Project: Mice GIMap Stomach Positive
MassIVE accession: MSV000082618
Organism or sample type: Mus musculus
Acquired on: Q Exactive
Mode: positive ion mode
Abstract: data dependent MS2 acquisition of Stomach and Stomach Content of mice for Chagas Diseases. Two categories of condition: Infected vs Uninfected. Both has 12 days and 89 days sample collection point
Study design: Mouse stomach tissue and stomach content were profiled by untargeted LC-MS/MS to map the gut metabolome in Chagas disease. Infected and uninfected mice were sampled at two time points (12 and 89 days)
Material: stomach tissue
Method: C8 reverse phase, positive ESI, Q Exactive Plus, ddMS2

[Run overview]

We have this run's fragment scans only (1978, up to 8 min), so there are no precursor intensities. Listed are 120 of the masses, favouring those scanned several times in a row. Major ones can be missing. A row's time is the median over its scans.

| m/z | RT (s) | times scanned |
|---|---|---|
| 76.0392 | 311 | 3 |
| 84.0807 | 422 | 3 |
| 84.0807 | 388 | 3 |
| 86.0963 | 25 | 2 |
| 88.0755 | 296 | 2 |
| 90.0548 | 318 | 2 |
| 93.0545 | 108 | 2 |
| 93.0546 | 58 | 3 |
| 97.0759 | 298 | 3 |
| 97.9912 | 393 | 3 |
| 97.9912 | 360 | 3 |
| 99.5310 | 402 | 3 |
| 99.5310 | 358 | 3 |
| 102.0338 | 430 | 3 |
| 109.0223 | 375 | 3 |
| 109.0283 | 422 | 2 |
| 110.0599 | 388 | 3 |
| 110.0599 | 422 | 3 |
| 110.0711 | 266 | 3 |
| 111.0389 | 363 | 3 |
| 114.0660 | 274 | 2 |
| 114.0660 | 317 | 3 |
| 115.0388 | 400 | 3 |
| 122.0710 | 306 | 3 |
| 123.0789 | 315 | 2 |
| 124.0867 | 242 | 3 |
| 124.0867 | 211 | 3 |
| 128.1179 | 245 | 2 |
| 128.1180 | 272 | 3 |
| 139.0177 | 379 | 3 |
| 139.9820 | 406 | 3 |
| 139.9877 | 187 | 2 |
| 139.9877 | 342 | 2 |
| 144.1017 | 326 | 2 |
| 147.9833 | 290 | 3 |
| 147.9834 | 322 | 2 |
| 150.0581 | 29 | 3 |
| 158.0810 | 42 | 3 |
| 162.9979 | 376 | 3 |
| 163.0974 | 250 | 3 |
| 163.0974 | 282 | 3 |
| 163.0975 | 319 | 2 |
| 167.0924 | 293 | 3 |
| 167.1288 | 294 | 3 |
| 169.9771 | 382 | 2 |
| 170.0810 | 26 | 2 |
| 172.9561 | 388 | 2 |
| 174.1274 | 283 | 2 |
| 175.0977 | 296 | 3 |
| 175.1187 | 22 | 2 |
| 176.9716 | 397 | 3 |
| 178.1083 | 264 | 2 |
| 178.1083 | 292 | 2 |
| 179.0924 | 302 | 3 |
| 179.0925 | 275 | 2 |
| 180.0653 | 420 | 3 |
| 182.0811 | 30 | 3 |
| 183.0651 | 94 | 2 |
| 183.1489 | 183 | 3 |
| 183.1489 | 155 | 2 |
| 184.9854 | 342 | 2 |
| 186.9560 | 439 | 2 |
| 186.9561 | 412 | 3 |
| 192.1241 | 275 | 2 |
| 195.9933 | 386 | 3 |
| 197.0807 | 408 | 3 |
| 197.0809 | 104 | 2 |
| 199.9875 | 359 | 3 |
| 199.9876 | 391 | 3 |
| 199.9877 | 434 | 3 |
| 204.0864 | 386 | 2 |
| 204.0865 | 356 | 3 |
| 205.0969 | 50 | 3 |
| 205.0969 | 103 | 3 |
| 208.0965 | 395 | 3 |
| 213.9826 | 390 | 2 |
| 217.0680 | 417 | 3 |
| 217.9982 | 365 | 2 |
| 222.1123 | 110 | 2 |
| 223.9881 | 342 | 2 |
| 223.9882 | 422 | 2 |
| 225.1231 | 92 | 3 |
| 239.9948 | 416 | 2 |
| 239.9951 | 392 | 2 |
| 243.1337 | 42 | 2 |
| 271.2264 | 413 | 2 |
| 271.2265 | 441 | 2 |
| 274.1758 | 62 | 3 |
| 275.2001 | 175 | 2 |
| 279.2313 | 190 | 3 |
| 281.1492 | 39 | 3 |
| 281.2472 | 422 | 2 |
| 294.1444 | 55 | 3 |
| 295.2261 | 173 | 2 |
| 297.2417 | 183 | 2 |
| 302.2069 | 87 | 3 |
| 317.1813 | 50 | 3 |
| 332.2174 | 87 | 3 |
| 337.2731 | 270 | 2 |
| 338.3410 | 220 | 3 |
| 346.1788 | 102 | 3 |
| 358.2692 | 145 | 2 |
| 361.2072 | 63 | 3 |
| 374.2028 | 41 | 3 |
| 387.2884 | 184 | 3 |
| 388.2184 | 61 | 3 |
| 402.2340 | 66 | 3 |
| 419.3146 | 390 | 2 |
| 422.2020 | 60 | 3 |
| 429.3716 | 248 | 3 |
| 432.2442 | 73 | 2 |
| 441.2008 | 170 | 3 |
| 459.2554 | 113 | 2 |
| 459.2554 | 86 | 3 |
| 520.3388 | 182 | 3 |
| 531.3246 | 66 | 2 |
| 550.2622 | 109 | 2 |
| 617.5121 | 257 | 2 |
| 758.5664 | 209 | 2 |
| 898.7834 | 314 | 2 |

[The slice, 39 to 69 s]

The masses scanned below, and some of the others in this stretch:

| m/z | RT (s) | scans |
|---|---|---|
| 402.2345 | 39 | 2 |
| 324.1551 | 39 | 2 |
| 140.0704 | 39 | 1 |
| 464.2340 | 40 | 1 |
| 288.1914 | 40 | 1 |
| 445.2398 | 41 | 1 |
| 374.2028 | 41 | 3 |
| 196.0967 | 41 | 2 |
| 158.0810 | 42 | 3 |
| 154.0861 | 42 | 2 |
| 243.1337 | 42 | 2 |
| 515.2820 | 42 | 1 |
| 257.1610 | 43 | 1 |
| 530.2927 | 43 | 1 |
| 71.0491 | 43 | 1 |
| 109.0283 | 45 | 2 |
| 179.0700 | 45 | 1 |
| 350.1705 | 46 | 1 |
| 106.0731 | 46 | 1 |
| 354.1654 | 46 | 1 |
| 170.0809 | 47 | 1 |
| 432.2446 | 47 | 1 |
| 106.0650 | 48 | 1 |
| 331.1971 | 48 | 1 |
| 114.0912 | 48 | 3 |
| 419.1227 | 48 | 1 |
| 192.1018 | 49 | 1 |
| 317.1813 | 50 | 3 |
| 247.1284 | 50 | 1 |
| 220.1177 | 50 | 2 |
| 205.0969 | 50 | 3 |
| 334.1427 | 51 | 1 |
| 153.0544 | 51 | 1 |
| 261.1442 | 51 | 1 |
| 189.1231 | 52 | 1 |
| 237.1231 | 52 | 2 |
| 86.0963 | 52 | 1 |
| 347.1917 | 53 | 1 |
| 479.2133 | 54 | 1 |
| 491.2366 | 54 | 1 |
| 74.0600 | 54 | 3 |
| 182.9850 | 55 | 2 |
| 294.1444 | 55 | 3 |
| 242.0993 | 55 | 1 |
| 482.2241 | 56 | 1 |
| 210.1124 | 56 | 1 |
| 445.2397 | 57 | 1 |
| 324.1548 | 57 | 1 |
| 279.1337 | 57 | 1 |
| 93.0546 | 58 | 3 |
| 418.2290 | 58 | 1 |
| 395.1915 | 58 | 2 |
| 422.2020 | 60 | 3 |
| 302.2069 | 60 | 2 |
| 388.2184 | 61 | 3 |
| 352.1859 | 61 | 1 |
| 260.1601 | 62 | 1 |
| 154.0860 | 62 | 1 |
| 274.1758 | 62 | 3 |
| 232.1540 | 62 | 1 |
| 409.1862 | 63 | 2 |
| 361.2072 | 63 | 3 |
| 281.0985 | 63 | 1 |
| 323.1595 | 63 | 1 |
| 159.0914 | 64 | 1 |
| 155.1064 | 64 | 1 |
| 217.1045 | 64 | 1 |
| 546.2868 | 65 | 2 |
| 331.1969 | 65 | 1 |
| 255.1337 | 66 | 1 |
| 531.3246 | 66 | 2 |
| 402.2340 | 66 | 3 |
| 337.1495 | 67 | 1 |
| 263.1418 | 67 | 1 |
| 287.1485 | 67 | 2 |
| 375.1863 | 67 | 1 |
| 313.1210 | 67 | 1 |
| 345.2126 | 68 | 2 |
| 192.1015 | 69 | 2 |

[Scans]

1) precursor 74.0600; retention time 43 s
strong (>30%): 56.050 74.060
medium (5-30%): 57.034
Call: Ion formula C3H8NO+; adduct and structure open. May be an in-source fragment. (p = 1.00).
Annotated peaks:
m/z 74.060 C3H8NO+ precursor
m/z 57.034 C3H5O+ (loss of NH3)
m/z 56.050 C3H6N+ (loss of H2O)

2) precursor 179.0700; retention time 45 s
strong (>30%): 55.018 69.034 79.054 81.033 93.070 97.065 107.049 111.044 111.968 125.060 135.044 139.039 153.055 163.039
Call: Losses from the precursor: C3H2O3 to 93.070. Small ions: 153.055 C8H9O3+, 139.039 C7H7O3+, 125.060 C7H9O2+, 111.044 C6H7O2+, 107.049 C7H7O+, 97.065 C6H9O+, 93.070 C7H9+, 81.033 C5H5O+, 79.054 C6H7+, 69.034 C4H5O+, 55.018 C3H3O+.

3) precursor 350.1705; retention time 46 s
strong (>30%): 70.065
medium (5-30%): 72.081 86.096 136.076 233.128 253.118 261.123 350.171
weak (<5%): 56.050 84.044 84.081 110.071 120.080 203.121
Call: [M+H]+ of C17H23N3O5; a weak lead is Pro-Tyr-Ala, CC(NC(=O)C(Cc1ccc(O)cc1)NC(=O)C1CCCN1)C(=O)O or something close to it. (p = 0.68).
Annotated peaks:
m/z 350.171 C17H24N3O5+ precursor
m/z 261.123 C14H17N2O3+ (loss of C3H7NO2)
m/z 253.118 C12H17N2O4+ (loss of C5H7NO)
m/z 233.128 C13H17N2O2+
m/z 136.076 C8H10NO+
m/z 86.096 C5H12N+
m/z 72.081 C4H10N+
m/z 70.065 C4H8N+

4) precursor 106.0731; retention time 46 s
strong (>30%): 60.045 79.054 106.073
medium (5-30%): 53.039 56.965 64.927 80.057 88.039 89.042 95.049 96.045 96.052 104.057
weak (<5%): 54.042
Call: Ion formula probably C8H9+. What was isolated is the M+1 isotope of that ion.

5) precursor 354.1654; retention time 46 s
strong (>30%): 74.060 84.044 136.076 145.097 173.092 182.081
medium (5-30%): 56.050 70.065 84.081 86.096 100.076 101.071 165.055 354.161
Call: [M+H]+ of C16H23N3O6; a weak lead is Ala-Thr-Tyr, CC(N)C(=O)NC(C(=O)NC(Cc1ccc(O)cc1)C(=O)O)C(C)O or something close to it. (p = 0.51).
Possible structures for C16H23N3O6 [M+H]+ (probability):
0.10 Thr-Ala-Tyr, CC(NC(=O)C(N)C(C)O)C(=O)NC(Cc1ccc(O)cc1)C(=O)O
0.10 Ala-Thr-Tyr, CC(N)C(=O)NC(C(=O)NC(Cc1ccc(O)cc1)C(=O)O)C(C)O
0.80 not listed
Annotated peaks:
m/z 182.081 C9H12NO3+
m/z 173.092 C7H13N2O3+
m/z 165.055 C9H9O3+
m/z 145.097 C6H13N2O2+
m/z 136.076 C8H10NO+
m/z 101.071 C4H9N2O+
m/z 100.076 C5H10NO+
m/z 86.096 C5H12N+
m/z 84.081 C5H10N+
m/z 84.044 C4H6NO+
m/z 74.060 C3H8NO+
m/z 70.065 C4H8N+
m/z 56.050 C3H6N+

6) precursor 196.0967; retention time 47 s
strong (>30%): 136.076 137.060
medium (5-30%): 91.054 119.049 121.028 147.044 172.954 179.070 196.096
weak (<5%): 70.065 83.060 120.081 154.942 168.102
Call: Neutral formula C10H13NO3 ([M+H]+); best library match Tyrosine methyl ester, SMILES COC(=O)C(N)Cc1ccc(O)cc1. Class: Carboxylic acids and derivatives.
Annotated peaks:
m/z 196.096 C10H14NO3+ precursor
m/z 179.070 C10H11O3+ (loss of NH3)
m/z 147.044 C9H7O2+
m/z 137.060 C8H9O2+ (loss of C2H5NO)
m/z 136.076 C8H10NO+ tyrosine immonium
m/z 121.028 C7H5O2+ (loss of C3H9NO)
m/z 119.049 C8H7O+ (loss of C2H7NO2)
m/z 91.054 C7H7+ benzyl/tropylium

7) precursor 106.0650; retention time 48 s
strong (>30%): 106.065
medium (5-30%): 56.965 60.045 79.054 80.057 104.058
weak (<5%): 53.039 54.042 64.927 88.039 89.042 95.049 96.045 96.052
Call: Losses from the precursor: HCN to 79.054. Small ions: 79.054 C6H7+, 53.039 C4H5+.

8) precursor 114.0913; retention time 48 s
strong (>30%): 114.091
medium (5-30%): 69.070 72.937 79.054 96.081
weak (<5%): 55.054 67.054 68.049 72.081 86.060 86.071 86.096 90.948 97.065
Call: [M+H]+ of C6H11NO; best candidate, uncertain: Caprolactam, OC1=NCCCCC1. (p = 0.53).
Possible structures (probability):
0.53 Caprolactam, OC1=NCCCCC1 as [M+H]+
0.04 Aminocaproic acid, NCCCCCC(=O)O as [M+H-H2O]+
0.43 not listed
Annotated peaks:
m/z 114.091 C6H12NO+ precursor
m/z 97.065 C6H9O+ (loss of NH3)
m/z 96.081 C6H10N+ (loss of H2O)
m/z 86.096 C5H12N+ (loss of CO)
m/z 86.060 C4H8NO+ (loss of C2H4)
m/z 79.054 C6H7+ (loss of H2O + NH3)
m/z 72.081 C4H10N+ (loss of C2H2O)
m/z 69.070 C5H9+ (loss of CH3NO)
m/z 68.049 C4H6N+ (loss of C2H6O)
m/z 67.054 C5H7+ (loss of CH5NO)
m/z 55.054 C4H7+ (loss of C2H5NO)

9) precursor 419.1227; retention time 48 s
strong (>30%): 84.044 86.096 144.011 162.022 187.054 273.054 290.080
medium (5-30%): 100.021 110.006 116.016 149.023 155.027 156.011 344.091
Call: C15H23N4O8S+; most likely C15H22N4O8S as [M+H]+. No structure assigned. (p = 0.87). Class: Carboxylic acids and derivatives.
Annotated peaks:
m/z 344.091 C13H18N3O6S+ (loss of C2H5NO2)
m/z 290.080 C10H16N3O5S+
m/z 273.054 C10H13N2O5S+
m/z 162.022 C5H8NO3S+
m/z 156.011 C6H6NO2S+
m/z 155.027 C6H7N2OS+
m/z 149.023 C8H5O3+
m/z 144.011 C5H6NO2S+
m/z 116.016 C4H6NOS+
m/z 110.006 C5H4NS+
m/z 100.021 C4H6NS+
m/z 86.096 C5H12N+
m/z 84.044 C4H6NO+

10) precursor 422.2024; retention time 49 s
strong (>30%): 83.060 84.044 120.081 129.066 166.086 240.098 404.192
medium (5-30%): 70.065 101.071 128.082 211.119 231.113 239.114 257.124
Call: Likely Gln-Gln-Phe, NC(=O)CCC(N)C(=O)NC(CCC(N)=O)C(=O)NC(Cc1ccccc1)C(=O)O or a close isomer (C19H27N5O6, [M+H]+). (p = 0.72).
Annotated peaks:
m/z 404.192 C19H26N5O5+ (loss of H2O)
m/z 257.124 C10H17N4O4+
m/z 240.098 C10H14N3O4+
m/z 239.114 C10H15N4O3+
m/z 231.113 C13H15N2O2+
m/z 211.119 C9H15N4O2+
m/z 166.086 C9H12NO2+
m/z 129.066 C5H9N2O2+
m/z 128.082 C5H10N3O+
m/z 120.081 C8H10N+
m/z 101.071 C4H9N2O+
m/z 84.044 C4H6NO+
m/z 83.060 C4H7N2+
m/z 70.065 C4H8N+

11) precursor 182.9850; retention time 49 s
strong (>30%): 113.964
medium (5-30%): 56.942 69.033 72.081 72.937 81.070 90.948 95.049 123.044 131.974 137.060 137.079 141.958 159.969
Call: Reads as inorganic or metal-containing ion. (p = 0.80)

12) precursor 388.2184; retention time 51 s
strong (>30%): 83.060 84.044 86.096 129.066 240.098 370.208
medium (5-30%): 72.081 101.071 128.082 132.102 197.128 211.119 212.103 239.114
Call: C16H30N5O6+; most likely C16H29N5O6 as [M+H]+. No structure assigned. (p = 0.99).
Possible structures for C16H29N5O6 [M+H]+ (probability):
0.28 Gln-Gln-Leu, CC(C)CC(NC(=O)C(CCC(N)=O)NC(=O)C(N)CCC(N)=O)C(=O)O
0.15 Gln-Gln-Ile, CCC(C)C(NC(=O)C(CCC(N)=O)NC(=O)C(N)CCC(N)=O)C(=O)O
0.57 not listed
Annotated peaks:
m/z 370.208 C16H28N5O5+ (loss of H2O)
m/z 240.098 C10H14N3O4+
m/z 239.114 C10H15N4O3+
m/z 212.103 C9H14N3O3+
m/z 211.119 C9H15N4O2+
m/z 197.128 C10H17N2O2+
m/z 132.102 C6H14NO2+
m/z 129.066 C5H9N2O2+
m/z 128.082 C5H10N3O+
m/z 101.071 C4H9N2O+
m/z 86.096 C5H12N+
m/z 84.044 C4H6NO+
m/z 83.060 C4H7N2+
m/z 72.081 C4H10N+

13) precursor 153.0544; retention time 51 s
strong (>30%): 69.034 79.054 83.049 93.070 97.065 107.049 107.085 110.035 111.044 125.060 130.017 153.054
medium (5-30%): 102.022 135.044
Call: Ion formula C8H9O3+; adduct and structure open. (p = 1.00).
Annotated peaks:
m/z 153.054 C8H9O3+ precursor
m/z 135.044 C8H7O2+ (loss of H2O)
m/z 125.060 C7H9O2+ (loss of CO)
m/z 111.044 C6H7O2+ (loss of C2H2O)
m/z 107.049 C7H7O+ (loss of CH2O2)
m/z 97.065 C6H9O+ (loss of C2O2)
m/z 83.049 C5H7O+ (loss of C3H2O2)
m/z 79.054 C6H7+ (loss of C2H2O3)
m/z 69.034 C4H5O+ (loss of C4H4O2)

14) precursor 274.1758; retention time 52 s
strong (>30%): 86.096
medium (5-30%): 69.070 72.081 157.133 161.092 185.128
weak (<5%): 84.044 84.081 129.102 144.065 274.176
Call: C12H24N3O4+; most likely C12H23N3O4 as [M+H]+. No structure assigned. (p = 0.98).
Possible structures for C12H23N3O4 [M+H]+ (probability):
0.13 Ile-Ala-Ala, CCC(C)C(N)C(=O)NC(C)C(=O)NC(C)C(=O)O
0.07 Leu-Ala-Ala, CC(C)CC(N)C(=O)NC(C)C(=O)NC(C)C(=O)O
0.05 Ala-Ile-Ala, CCC(C)C(NC(=O)C(C)N)C(=O)NC(C)C(=O)O
0.03 Ala-Leu-Ala, CC(C)CC(NC(=O)C(C)N)C(=O)NC(C)C(=O)O
0.72 not listed
Annotated peaks:
m/z 274.176 C12H24N3O4+ precursor
m/z 185.128 C9H17N2O2+ (loss of C3H7NO2)
m/z 161.092 C6H13N2O3+
m/z 157.133 C8H17N2O+
m/z 86.096 C5H12N+
m/z 72.081 C4H10N+
m/z 69.070 C5H9+

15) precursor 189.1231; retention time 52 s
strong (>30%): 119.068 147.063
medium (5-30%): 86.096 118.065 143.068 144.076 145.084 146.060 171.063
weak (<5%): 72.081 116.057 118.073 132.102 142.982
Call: Ion formula C8H17N2O3+; adduct and structure open. Some main peaks are unassigned, so the spectrum may be mixed.

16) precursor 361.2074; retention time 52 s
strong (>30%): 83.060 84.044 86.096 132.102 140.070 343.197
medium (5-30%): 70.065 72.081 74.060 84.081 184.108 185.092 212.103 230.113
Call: [M+H]+ of C15H28N4O6; a weak lead is Gln-Thr-Leu, CC(C)CC(NC(=O)C(NC(=O)C(N)CCC(N)=O)C(C)O)C(=O)O or something close to it. (p = 0.51).
Possible structures for C15H28N4O6 [M+H]+ (probability):
0.30 Gln-Thr-Leu, CC(C)CC(NC(=O)C(NC(=O)C(N)CCC(N)=O)C(C)O)C(=O)O
0.11 Gln-Thr-Ile, CCC(C)C(NC(=O)C(NC(=O)C(N)CCC(N)=O)C(C)O)C(=O)O
0.59 not listed
Annotated peaks:
m/z 343.197 C15H27N4O5+ (loss of H2O)
m/z 230.113 C9H16N3O4+
m/z 212.103 C9H14N3O3+
m/z 185.092 C8H13N2O3+
m/z 184.108 C8H14N3O2+
m/z 140.070 C7H10NO2+
m/z 132.102 C6H14NO2+
m/z 86.096 C5H12N+
m/z 84.081 C5H10N+
m/z 84.044 C4H6NO+
m/z 83.060 C4H7N2+
m/z 74.060 C3H8NO+
m/z 72.081 C4H10N+
m/z 70.065 C4H8N+

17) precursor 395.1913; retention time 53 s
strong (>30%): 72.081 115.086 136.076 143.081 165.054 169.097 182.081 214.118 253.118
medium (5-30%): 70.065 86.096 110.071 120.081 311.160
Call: [M+H]+ of C18H26N4O6; a weak lead is CC(N)C(=O)NC(C)C(=O)NC(C)C(=O)NC(Cc1ccc(O)cc1)C(=O)O or something close to it. (p = 0.68).
Annotated peaks:
m/z 311.160 C15H23N2O5+ (loss of C3H4N2O)
m/z 253.118 C12H17N2O4+
m/z 214.118 C9H16N3O3+
m/z 182.081 C9H12NO3+
m/z 169.097 C8H13N2O2+
m/z 165.054 C9H9O3+
m/z 143.081 C6H11N2O2+
m/z 136.076 C8H10NO+
m/z 120.081 C8H10N+
m/z 115.086 C5H11N2O+
m/z 110.071 C5H8N3+
m/z 86.096 C5H12N+
m/z 72.081 C4H10N+
m/z 70.065 C4H8N+

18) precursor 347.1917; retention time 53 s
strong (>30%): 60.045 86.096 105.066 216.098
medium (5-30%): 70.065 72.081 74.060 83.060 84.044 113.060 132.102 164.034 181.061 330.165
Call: [M+H]+ of C14H26N4O6; a weak lead is Ser-Gln-Ile, CCC(C)C(NC(=O)C(CCC(N)=O)NC(=O)C(N)CO)C(=O)O or something close to it. (p = 0.52). Class: Carboxylic acids and derivatives.
Possible structures for C14H26N4O6 [M+H]+ (probability):
0.13 Ser-Gln-Ile, CCC(C)C(NC(=O)C(CCC(N)=O)NC(=O)C(N)CO)C(=O)O
0.10 Ser-Gln-Leu, CC(C)CC(NC(=O)C(CCC(N)=O)NC(=O)C(N)CO)C(=O)O
0.77 not listed
Annotated peaks:
m/z 330.165 C14H24N3O6+ (loss of NH3)
m/z 216.098 C8H14N3O4+
m/z 181.061 C8H9N2O3+
m/z 164.034 C8H6NO3+
m/z 132.102 C6H14NO2+
m/z 113.060 C6H9O2+
m/z 105.066 C3H9N2O2+
m/z 86.096 C5H12N+
m/z 84.044 C4H6NO+
m/z 83.060 C4H7N2+
m/z 74.060 C3H8NO+
m/z 72.081 C4H10N+
m/z 70.065 C4H8N+
m/z 60.045 C2H6NO+

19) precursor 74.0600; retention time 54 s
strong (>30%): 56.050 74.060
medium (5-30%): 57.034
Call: Ion formula C3H8NO+; adduct and structure open. May be an in-source fragment. (p = 1.00).
Annotated peaks:
m/z 74.060 C3H8NO+ precursor
m/z 57.034 C3H5O+ (loss of NH3)
m/z 56.050 C3H6N+ (loss of H2O)

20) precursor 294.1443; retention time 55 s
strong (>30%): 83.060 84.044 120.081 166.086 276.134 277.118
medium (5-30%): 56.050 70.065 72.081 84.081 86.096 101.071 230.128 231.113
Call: [M+H]+ of C14H19N3O4; a weak lead is Gln-Phe, NC(=O)CCC(N)C(=O)NC(Cc1ccccc1)C(=O)O or something close to it. (p = 0.69). Class: Carboxylic acids and derivatives.
Annotated peaks:
m/z 277.118 C14H17N2O4+ (loss of NH3)
m/z 276.134 C14H18N3O3+ (loss of H2O)
m/z 231.113 C13H15N2O2+ (loss of CH5NO2)
m/z 230.128 C13H16N3O+ (loss of CH2O2 + H2O)
m/z 166.086 C9H12NO2+
m/z 120.081 C8H10N+
m/z 101.071 C4H9N2O+
m/z 86.096 C5H12N+
m/z 84.081 C5H10N+
m/z 84.044 C4H6NO+
m/z 83.060 C4H7N2+
m/z 72.081 C4H10N+
m/z 70.065 C4H8N+
m/z 56.050 C3H6N+

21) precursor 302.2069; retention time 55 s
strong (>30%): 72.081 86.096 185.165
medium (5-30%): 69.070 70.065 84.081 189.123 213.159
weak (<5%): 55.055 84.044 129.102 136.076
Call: [M+H]+ of C14H27N3O4; a weak lead is Ile-Val-Ala, CCC(C)C(N)C(=O)NC(C(=O)NC(C)C(=O)O)C(C)C or something close to it. (p = 0.51). Class: Polypeptides.
Possible structures for C14H27N3O4 [M+H]+ (probability):
0.24 Ile-Val-Ala, CCC(C)C(N)C(=O)NC(C(=O)NC(C)C(=O)O)C(C)C
0.04 Val-Ile-Ala, CCC(C)C(NC(=O)C(N)C(C)C)C(=O)NC(C)C(=O)O
0.03 Leu-Val-Ala, CC(C)CC(N)C(=O)NC(C(=O)NC(C)C(=O)O)C(C)C
0.69 not listed
Annotated peaks:
m/z 213.159 C11H21N2O2+ (loss of C3H7NO2)
m/z 189.123 C8H17N2O3+
m/z 185.165 C10H21N2O+
m/z 86.096 C5H12N+
m/z 84.081 C5H10N+
m/z 72.081 C4H10N+
m/z 70.065 C4H8N+
m/z 69.070 C5H9+

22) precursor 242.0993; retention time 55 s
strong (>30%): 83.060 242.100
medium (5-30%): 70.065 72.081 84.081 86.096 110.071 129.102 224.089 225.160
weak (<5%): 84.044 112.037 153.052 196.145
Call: Ion formula C9H17NNaO5+; adduct and structure open.

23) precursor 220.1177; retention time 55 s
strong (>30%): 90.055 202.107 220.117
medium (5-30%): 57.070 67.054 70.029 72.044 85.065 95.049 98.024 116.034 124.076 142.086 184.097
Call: Putatively pantothenic acid (C9H17NO5, [M+H]+): CC(C)(CO)C(O)C(=O)NCCC(=O)O. (Organooxygen compounds).
Annotated peaks:
m/z 220.117 C9H18NO5+ precursor
m/z 202.107 C9H16NO4+ (loss of H2O)
m/z 184.097 C9H14NO3+ (loss of 2 H2O)
m/z 142.086 C7H12NO2+ (loss of C2H6O3)
m/z 124.076 C7H10NO+
m/z 116.034 C4H6NO3+ (piece *C(=O)NCCC(=O)O)
m/z 98.024 C4H4NO2+
m/z 95.049 C6H7O+
m/z 90.055 C3H8NO2+
m/z 85.065 C5H9O+
m/z 72.044 C3H6NO+
m/z 70.029 C3H4NO+
m/z 67.054 C5H7+
m/z 57.070 C4H9+

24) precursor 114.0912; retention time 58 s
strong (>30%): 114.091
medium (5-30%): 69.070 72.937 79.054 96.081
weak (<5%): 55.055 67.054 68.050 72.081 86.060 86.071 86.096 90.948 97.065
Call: [M+H]+ of C6H11NO; best candidate, uncertain: Caprolactam, OC1=NCCCCC1. (p = 0.53).
Possible structures (probability):
0.53 Caprolactam, OC1=NCCCCC1 as [M+H]+
0.04 Aminocaproic acid, NCCCCCC(=O)O as [M+H-H2O]+
0.43 not listed
Annotated peaks:
m/z 114.091 C6H12NO+ precursor
m/z 97.065 C6H9O+ (loss of NH3)
m/z 96.081 C6H10N+ (loss of H2O)
m/z 86.096 C5H12N+ (loss of CO)
m/z 86.060 C4H8NO+ (loss of C2H4)
m/z 79.054 C6H7+ (loss of H2O + NH3)
m/z 72.081 C4H10N+ (loss of C2H2O)
m/z 69.070 C5H9+ (loss of CH3NO)
m/z 68.050 C4H6N+ (loss of C2H6O)
m/z 67.054 C5H7+ (loss of CH5NO)
m/z 55.055 C4H7+ (loss of C2H5NO)

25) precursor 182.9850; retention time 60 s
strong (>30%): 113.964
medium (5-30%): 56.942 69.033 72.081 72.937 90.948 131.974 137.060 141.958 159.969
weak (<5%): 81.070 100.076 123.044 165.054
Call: Reads as inorganic or metal-containing ion. (p = 0.80)

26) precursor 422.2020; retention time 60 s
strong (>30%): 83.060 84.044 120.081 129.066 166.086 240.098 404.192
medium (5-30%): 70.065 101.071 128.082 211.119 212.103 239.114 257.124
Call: Likely Gln-Gln-Phe, NC(=O)CCC(N)C(=O)NC(CCC(N)=O)C(=O)NC(Cc1ccccc1)C(=O)O or a close isomer (C19H27N5O6, [M+H]+). (p = 0.72).
Annotated peaks:
m/z 404.192 C19H26N5O5+ (loss of H2O)
m/z 257.124 C10H17N4O4+
m/z 240.098 C10H14N3O4+
m/z 239.114 C10H15N4O3+
m/z 212.103 C9H14N3O3+
m/z 211.119 C9H15N4O2+
m/z 166.086 C9H12NO2+
m/z 129.066 C5H9N2O2+
m/z 128.082 C5H10N3O+
m/z 120.081 C8H10N+
m/z 101.071 C4H9N2O+
m/z 84.044 C4H6NO+
m/z 83.060 C4H7N2+
m/z 70.065 C4H8N+

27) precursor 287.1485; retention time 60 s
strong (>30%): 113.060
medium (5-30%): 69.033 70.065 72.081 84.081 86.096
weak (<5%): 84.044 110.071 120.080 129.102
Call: Small ions: 113.060 C6H9O2+, 86.096 C5H12N+, 84.081 C5H10N+, 72.081 C4H10N+, 70.065 C4H8N+, 69.033 C4H5O+.

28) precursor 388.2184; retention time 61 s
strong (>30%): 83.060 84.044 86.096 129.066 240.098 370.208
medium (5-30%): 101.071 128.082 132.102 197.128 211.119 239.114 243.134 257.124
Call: C16H30N5O6+; most likely C16H29N5O6 as [M+H]+. No structure assigned. (p = 0.99).
Possible structures for C16H29N5O6 [M+H]+ (probability):
0.28 Gln-Gln-Leu, CC(C)CC(NC(=O)C(CCC(N)=O)NC(=O)C(N)CCC(N)=O)C(=O)O
0.15 Gln-Gln-Ile, CCC(C)C(NC(=O)C(CCC(N)=O)NC(=O)C(N)CCC(N)=O)C(=O)O
0.57 not listed
Annotated peaks:
m/z 370.208 C16H28N5O5+ (loss of H2O)
m/z 257.124 C10H17N4O4+
m/z 243.134 C11H19N2O4+
m/z 240.098 C10H14N3O4+
m/z 239.114 C10H15N4O3+
m/z 211.119 C9H15N4O2+
m/z 197.128 C10H17N2O2+
m/z 132.102 C6H14NO2+
m/z 129.066 C5H9N2O2+
m/z 128.082 C5H10N3O+
m/z 101.071 C4H9N2O+
m/z 86.096 C5H12N+
m/z 84.044 C4H6NO+
m/z 83.060 C4H7N2+

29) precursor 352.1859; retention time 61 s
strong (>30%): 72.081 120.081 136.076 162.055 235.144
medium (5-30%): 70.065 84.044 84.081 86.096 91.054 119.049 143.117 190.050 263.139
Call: [M+H]+ of C17H25N3O5; a weak lead is Val-Ala-Tyr, CC(NC(=O)C(N)C(C)C)C(=O)NC(Cc1ccc(O)cc1)C(=O)O or something close to it. (p = 0.51).
Annotated peaks:
m/z 263.139 C14H19N2O3+ (loss of C3H7NO2)
m/z 235.144 C13H19N2O2+
m/z 190.050 C10H8NO3+
m/z 162.055 C9H8NO2+
m/z 143.117 C7H15N2O+
m/z 136.076 C8H10NO+
m/z 120.081 C8H10N+
m/z 119.049 C8H7O+
m/z 91.054 C7H7+
m/z 86.096 C5H12N+
m/z 84.081 C5H10N+
m/z 84.044 C4H6NO+
m/z 72.081 C4H10N+
m/z 70.065 C4H8N+

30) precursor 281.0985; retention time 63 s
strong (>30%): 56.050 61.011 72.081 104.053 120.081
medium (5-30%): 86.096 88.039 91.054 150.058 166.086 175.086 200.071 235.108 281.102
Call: Likely H-met-met-oh, CSCCC(N)C(=O)NC(CCSC)C(=O)O or a close isomer (C10H20N2O3S2, [M+H]+). (p = 0.77). Class: Carboxylic acids and derivatives.
Annotated peaks:
m/z 281.102 C10H21N2O3S2+ precursor
m/z 166.086 C9H12NO2+
m/z 150.058 C5H12NO2S+
m/z 120.081 C8H10N+
m/z 104.053 C4H10NS+
m/z 91.054 C7H7+
m/z 88.039 C3H6NO2+
m/z 86.096 C5H12N+
m/z 72.081 C4H10N+
m/z 61.011 C2H5S+
m/z 56.050 C3H6N+

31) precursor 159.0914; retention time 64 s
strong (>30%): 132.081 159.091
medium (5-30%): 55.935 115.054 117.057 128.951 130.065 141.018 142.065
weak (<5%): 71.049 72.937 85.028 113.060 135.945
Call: C10H11N2+; most likely C10H10N2 as [M+H]+. No structure assigned. (p = 0.78).
Possible structures for C10H10N2 [M+H]+ (probability):
0.14 1,2,3,4-tetrahydropyrrolo[2,3-b]indole, c1ccc2c3c([nH]c2c1)NCC3
0.86 not listed
Annotated peaks:
m/z 159.091 C10H11N2+ precursor
m/z 142.065 C10H8N+ (loss of NH3)
m/z 132.081 C9H10N+ (loss of HCN)
m/z 130.065 C9H8N+ (loss of CH3N)
m/z 117.057 C8H7N+•
m/z 115.054 C9H7+ (loss of CH4N2)

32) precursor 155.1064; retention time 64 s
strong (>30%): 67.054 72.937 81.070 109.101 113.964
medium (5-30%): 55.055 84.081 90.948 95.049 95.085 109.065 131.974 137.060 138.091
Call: Losses from the precursor: CH2O2 to 109.101, C2H6O to 109.065, C2H4O2 to 95.085. Small ions: 109.101 C8H13+, 109.065 C7H9O+, 95.085 C7H11+, 95.049 C6H7O+, 84.081 C5H10N+, 81.070 C6H9+, 67.054 C5H7+, 55.055 C4H7+.

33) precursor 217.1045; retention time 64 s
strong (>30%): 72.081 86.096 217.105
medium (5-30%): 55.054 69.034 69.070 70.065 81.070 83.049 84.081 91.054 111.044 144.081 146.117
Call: Small ions: 91.054 C7H7+, 86.096 C5H12N+, 84.081 C5H10N+, 81.070 C6H9+, 72.081 C4H10N+, 70.065 C4H8N+, 55.054 C4H7+.

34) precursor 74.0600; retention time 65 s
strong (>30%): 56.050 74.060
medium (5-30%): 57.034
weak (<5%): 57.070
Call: Ion formula C3H8NO+; adduct and structure open. May be an in-source fragment. (p = 1.00).
Annotated peaks:
m/z 74.060 C3H8NO+ precursor
m/z 57.034 C3H5O+ (loss of NH3)
m/z 56.050 C3H6N+ (loss of H2O)

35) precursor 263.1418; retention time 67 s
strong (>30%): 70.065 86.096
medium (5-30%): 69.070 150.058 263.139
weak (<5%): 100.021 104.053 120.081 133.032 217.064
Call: C11H23N2O3S+; most likely C11H22N2O3S as [M+H]+. No structure assigned. (p = 0.93). Class: Carboxylic acids and derivatives.
Possible structures for C11H22N2O3S [M+H]+ (probability):
0.17 Leu-met, CSCCC(NC(=O)C(N)CC(C)C)C(=O)O
0.07 H-Ile-Met-OH, CCC(C)C(N)C(=O)NC(CCSC)C(=O)O
0.76 not listed
Annotated peaks:
m/z 263.139 C11H23N2O3S+ precursor
m/z 150.058 C5H12NO2S+
m/z 86.096 C5H12N+
m/z 70.065 C4H8N+
m/z 69.070 C5H9+

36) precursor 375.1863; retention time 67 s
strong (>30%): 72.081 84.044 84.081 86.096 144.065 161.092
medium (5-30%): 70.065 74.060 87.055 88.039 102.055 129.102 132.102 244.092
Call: Ion formula probably C15H27N4O7+. (p = 0.80).
Possible structures for C15H26N4O7 [M+H]+ (probability):
0.15 Gln-Asp-Ile, CCC(C)C(NC(=O)C(CC(=O)O)NC(=O)C(N)CCC(N)=O)C(=O)O
0.10 Ile-Asp-Gln, CCC(C)C(N)C(=O)NC(CC(=O)O)C(=O)NC(CCC(N)=O)C(=O)O
0.07 Ile-Glu-Asn, CCC(C)C(N)C(=O)NC(CCC(=O)O)C(=O)NC(CC(N)=O)C(=O)O
0.03 CCC(C)C(N)C(=O)NC(CC(=O)O)C(=O)NC(CCC(=O)O)C(N)=O (in silico)
0.65 not listed
Annotated peaks:
m/z 244.092 C9H14N3O5+
m/z 161.092 C6H13N2O3+
m/z 144.065 C6H10NO3+
m/z 132.102 C6H14NO2+
m/z 129.102 C6H13N2O+
m/z 102.055 C4H8NO2+
m/z 88.039 C3H6NO2+
m/z 87.055 C3H7N2O+
m/z 86.096 C5H12N+
m/z 84.081 C5H10N+
m/z 84.044 C4H6NO+
m/z 74.060 C3H8NO+
m/z 72.081 C4H10N+
m/z 70.065 C4H8N+

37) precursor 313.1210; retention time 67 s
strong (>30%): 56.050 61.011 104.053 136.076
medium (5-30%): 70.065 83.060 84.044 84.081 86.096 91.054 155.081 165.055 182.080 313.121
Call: Likely Methionyl-tyrosine, CSCCC(N)C(=O)NC(Cc1ccc(O)cc1)C(=O)O or a close isomer (C14H20N2O4S, [M+H]+). (p = 0.75). Class: Carboxylic acids and derivatives.
Annotated peaks:
m/z 313.121 C14H21N2O4S+ precursor
m/z 182.080 C9H12NO3+
m/z 165.055 C9H9O3+
m/z 155.081 C7H11N2O2+
m/z 136.076 C8H10NO+
m/z 104.053 C4H10NS+
m/z 91.054 C7H7+
m/z 86.096 C5H12N+
m/z 84.081 C5H10N+
m/z 84.044 C4H6NO+
m/z 83.060 C4H7N2+
m/z 70.065 C4H8N+
m/z 61.011 C2H5S+
m/z 56.050 C3H6N+

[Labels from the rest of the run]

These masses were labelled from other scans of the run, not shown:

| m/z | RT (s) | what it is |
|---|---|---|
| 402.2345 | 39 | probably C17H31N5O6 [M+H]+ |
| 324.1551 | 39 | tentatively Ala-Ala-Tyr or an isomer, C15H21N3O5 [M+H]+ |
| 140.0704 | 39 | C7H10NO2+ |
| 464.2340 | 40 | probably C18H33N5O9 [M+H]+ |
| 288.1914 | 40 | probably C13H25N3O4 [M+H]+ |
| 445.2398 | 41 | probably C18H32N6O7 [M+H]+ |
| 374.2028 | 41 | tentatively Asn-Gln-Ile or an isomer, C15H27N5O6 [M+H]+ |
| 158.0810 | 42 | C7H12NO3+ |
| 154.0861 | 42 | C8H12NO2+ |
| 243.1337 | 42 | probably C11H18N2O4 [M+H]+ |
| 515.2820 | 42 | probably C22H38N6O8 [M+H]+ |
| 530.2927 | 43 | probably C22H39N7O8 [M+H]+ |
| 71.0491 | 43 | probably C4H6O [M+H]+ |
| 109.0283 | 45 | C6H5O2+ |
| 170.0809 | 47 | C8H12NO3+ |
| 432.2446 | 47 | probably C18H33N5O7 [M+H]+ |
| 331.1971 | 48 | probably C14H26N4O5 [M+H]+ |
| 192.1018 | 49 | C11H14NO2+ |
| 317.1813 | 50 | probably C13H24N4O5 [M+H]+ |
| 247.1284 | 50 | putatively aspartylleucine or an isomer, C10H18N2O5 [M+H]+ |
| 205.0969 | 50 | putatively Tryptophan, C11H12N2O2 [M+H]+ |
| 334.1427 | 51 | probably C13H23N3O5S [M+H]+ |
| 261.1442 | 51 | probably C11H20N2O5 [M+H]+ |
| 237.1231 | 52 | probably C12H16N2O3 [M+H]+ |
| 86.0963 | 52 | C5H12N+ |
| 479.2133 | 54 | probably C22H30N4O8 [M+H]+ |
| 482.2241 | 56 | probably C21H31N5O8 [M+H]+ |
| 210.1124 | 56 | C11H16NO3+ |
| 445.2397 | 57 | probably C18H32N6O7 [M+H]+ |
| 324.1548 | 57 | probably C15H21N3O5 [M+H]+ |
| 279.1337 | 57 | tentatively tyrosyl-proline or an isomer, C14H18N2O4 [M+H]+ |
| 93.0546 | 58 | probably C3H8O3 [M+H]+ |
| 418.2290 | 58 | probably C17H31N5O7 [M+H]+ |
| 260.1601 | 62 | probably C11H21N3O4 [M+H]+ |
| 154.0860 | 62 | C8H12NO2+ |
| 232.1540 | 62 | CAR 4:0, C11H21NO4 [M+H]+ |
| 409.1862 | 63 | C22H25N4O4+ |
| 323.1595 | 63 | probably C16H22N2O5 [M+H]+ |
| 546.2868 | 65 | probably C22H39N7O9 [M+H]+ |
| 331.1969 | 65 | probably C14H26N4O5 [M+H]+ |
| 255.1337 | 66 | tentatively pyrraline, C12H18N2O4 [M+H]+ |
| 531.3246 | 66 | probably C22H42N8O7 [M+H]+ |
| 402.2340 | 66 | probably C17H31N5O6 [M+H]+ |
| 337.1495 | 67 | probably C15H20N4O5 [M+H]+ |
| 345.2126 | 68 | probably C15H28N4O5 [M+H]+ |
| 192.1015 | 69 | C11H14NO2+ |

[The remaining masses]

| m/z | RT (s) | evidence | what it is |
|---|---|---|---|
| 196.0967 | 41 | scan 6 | putatively Tyrosine methyl ester, C10H13NO3 [M+H]+ |
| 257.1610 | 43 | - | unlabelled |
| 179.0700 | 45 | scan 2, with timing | probably [M+H-NH3]+ of the molecule that gives 196.0967 (putatively Tyrosine methyl ester) |
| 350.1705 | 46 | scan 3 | tentatively Pro-Tyr-Ala or an isomer, C17H23N3O5 [M+H]+ |
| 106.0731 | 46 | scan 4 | perhaps an isotope peak of C8H9+ |
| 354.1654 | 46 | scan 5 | tentatively Ala-Thr-Tyr or an isomer, C16H23N3O6 [M+H]+ |
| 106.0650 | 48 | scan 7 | unlabelled |
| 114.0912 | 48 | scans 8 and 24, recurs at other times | tentatively Caprolactam, C6H11NO [M+H]+, usually a lab contaminant (perhaps background, or a peak's tail) |
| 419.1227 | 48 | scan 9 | probably C15H22N4O8S [M+H]+ |
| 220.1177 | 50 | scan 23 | putatively pantothenic acid, C9H17NO5 [M+H]+ |
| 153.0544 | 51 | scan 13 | C8H9O3+ |
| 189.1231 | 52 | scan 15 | probably C8H17N2O3+ (the spectrum may be mixed) |
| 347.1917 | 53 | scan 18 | tentatively Ser-Gln-Ile or an isomer, C14H26N4O6 [M+H]+ |
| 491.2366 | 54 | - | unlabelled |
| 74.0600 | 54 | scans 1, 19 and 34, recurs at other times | C3H8NO+ (perhaps background, or a peak's tail) |
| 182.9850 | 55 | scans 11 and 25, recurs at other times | probably an inorganic or metal-containing ion (perhaps background, or a peak's tail) |
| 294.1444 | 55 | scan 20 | tentatively Gln-Phe or an isomer, C14H19N3O4 [M+H]+ |
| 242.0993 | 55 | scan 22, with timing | probably [M+Na]+ of the molecule that gives 220.1177 (putatively pantothenic acid) |
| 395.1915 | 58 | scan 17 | tentatively CC(N)C(=O)NC(C)C(=O)NC(C)C(=O)NC(Cc1ccc(O)cc1)C(=O)O or an isomer, C18H26N4O6 [M+H]+ |
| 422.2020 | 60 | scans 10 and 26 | likely Gln-Gln-Phe or an isomer, C19H27N5O6 [M+H]+ |
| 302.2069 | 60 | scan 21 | tentatively Ile-Val-Ala or an isomer, C14H27N3O4 [M+H]+ |
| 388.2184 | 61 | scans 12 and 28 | probably C16H29N5O6 [M+H]+ |
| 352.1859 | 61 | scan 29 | tentatively Val-Ala-Tyr or an isomer, C17H25N3O5 [M+H]+ |
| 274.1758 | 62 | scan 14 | probably C12H23N3O4 [M+H]+ |
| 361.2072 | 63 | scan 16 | tentatively Gln-Thr-Leu or an isomer, C15H28N4O6 [M+H]+ |
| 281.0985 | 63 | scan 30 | likely H-met-met-oh or an isomer, C10H20N2O3S2 [M+H]+ |
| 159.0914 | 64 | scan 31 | probably C10H10N2 [M+H]+ |
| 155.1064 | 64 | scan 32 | unlabelled |
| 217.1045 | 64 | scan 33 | unlabelled |
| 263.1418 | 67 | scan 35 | probably C11H22N2O3S [M+H]+ |
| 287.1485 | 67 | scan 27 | unlabelled |
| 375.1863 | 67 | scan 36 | tentatively C15H27N4O7+ |
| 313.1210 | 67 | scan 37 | likely Methionyl-tyrosine or an isomer, C14H20N2O4S [M+H]+ |

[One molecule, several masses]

- At 41 s, 2 masses probably come from one molecule, putatively Tyrosine methyl ester (C10H13NO3): 196.0967 [M+H]+ and 179.0700 [M+H-NH3]+.
- At 50 s, 2 masses probably come from one molecule, putatively pantothenic acid (C9H17NO5): 220.1177 [M+H]+ and 242.0993 [M+Na]+.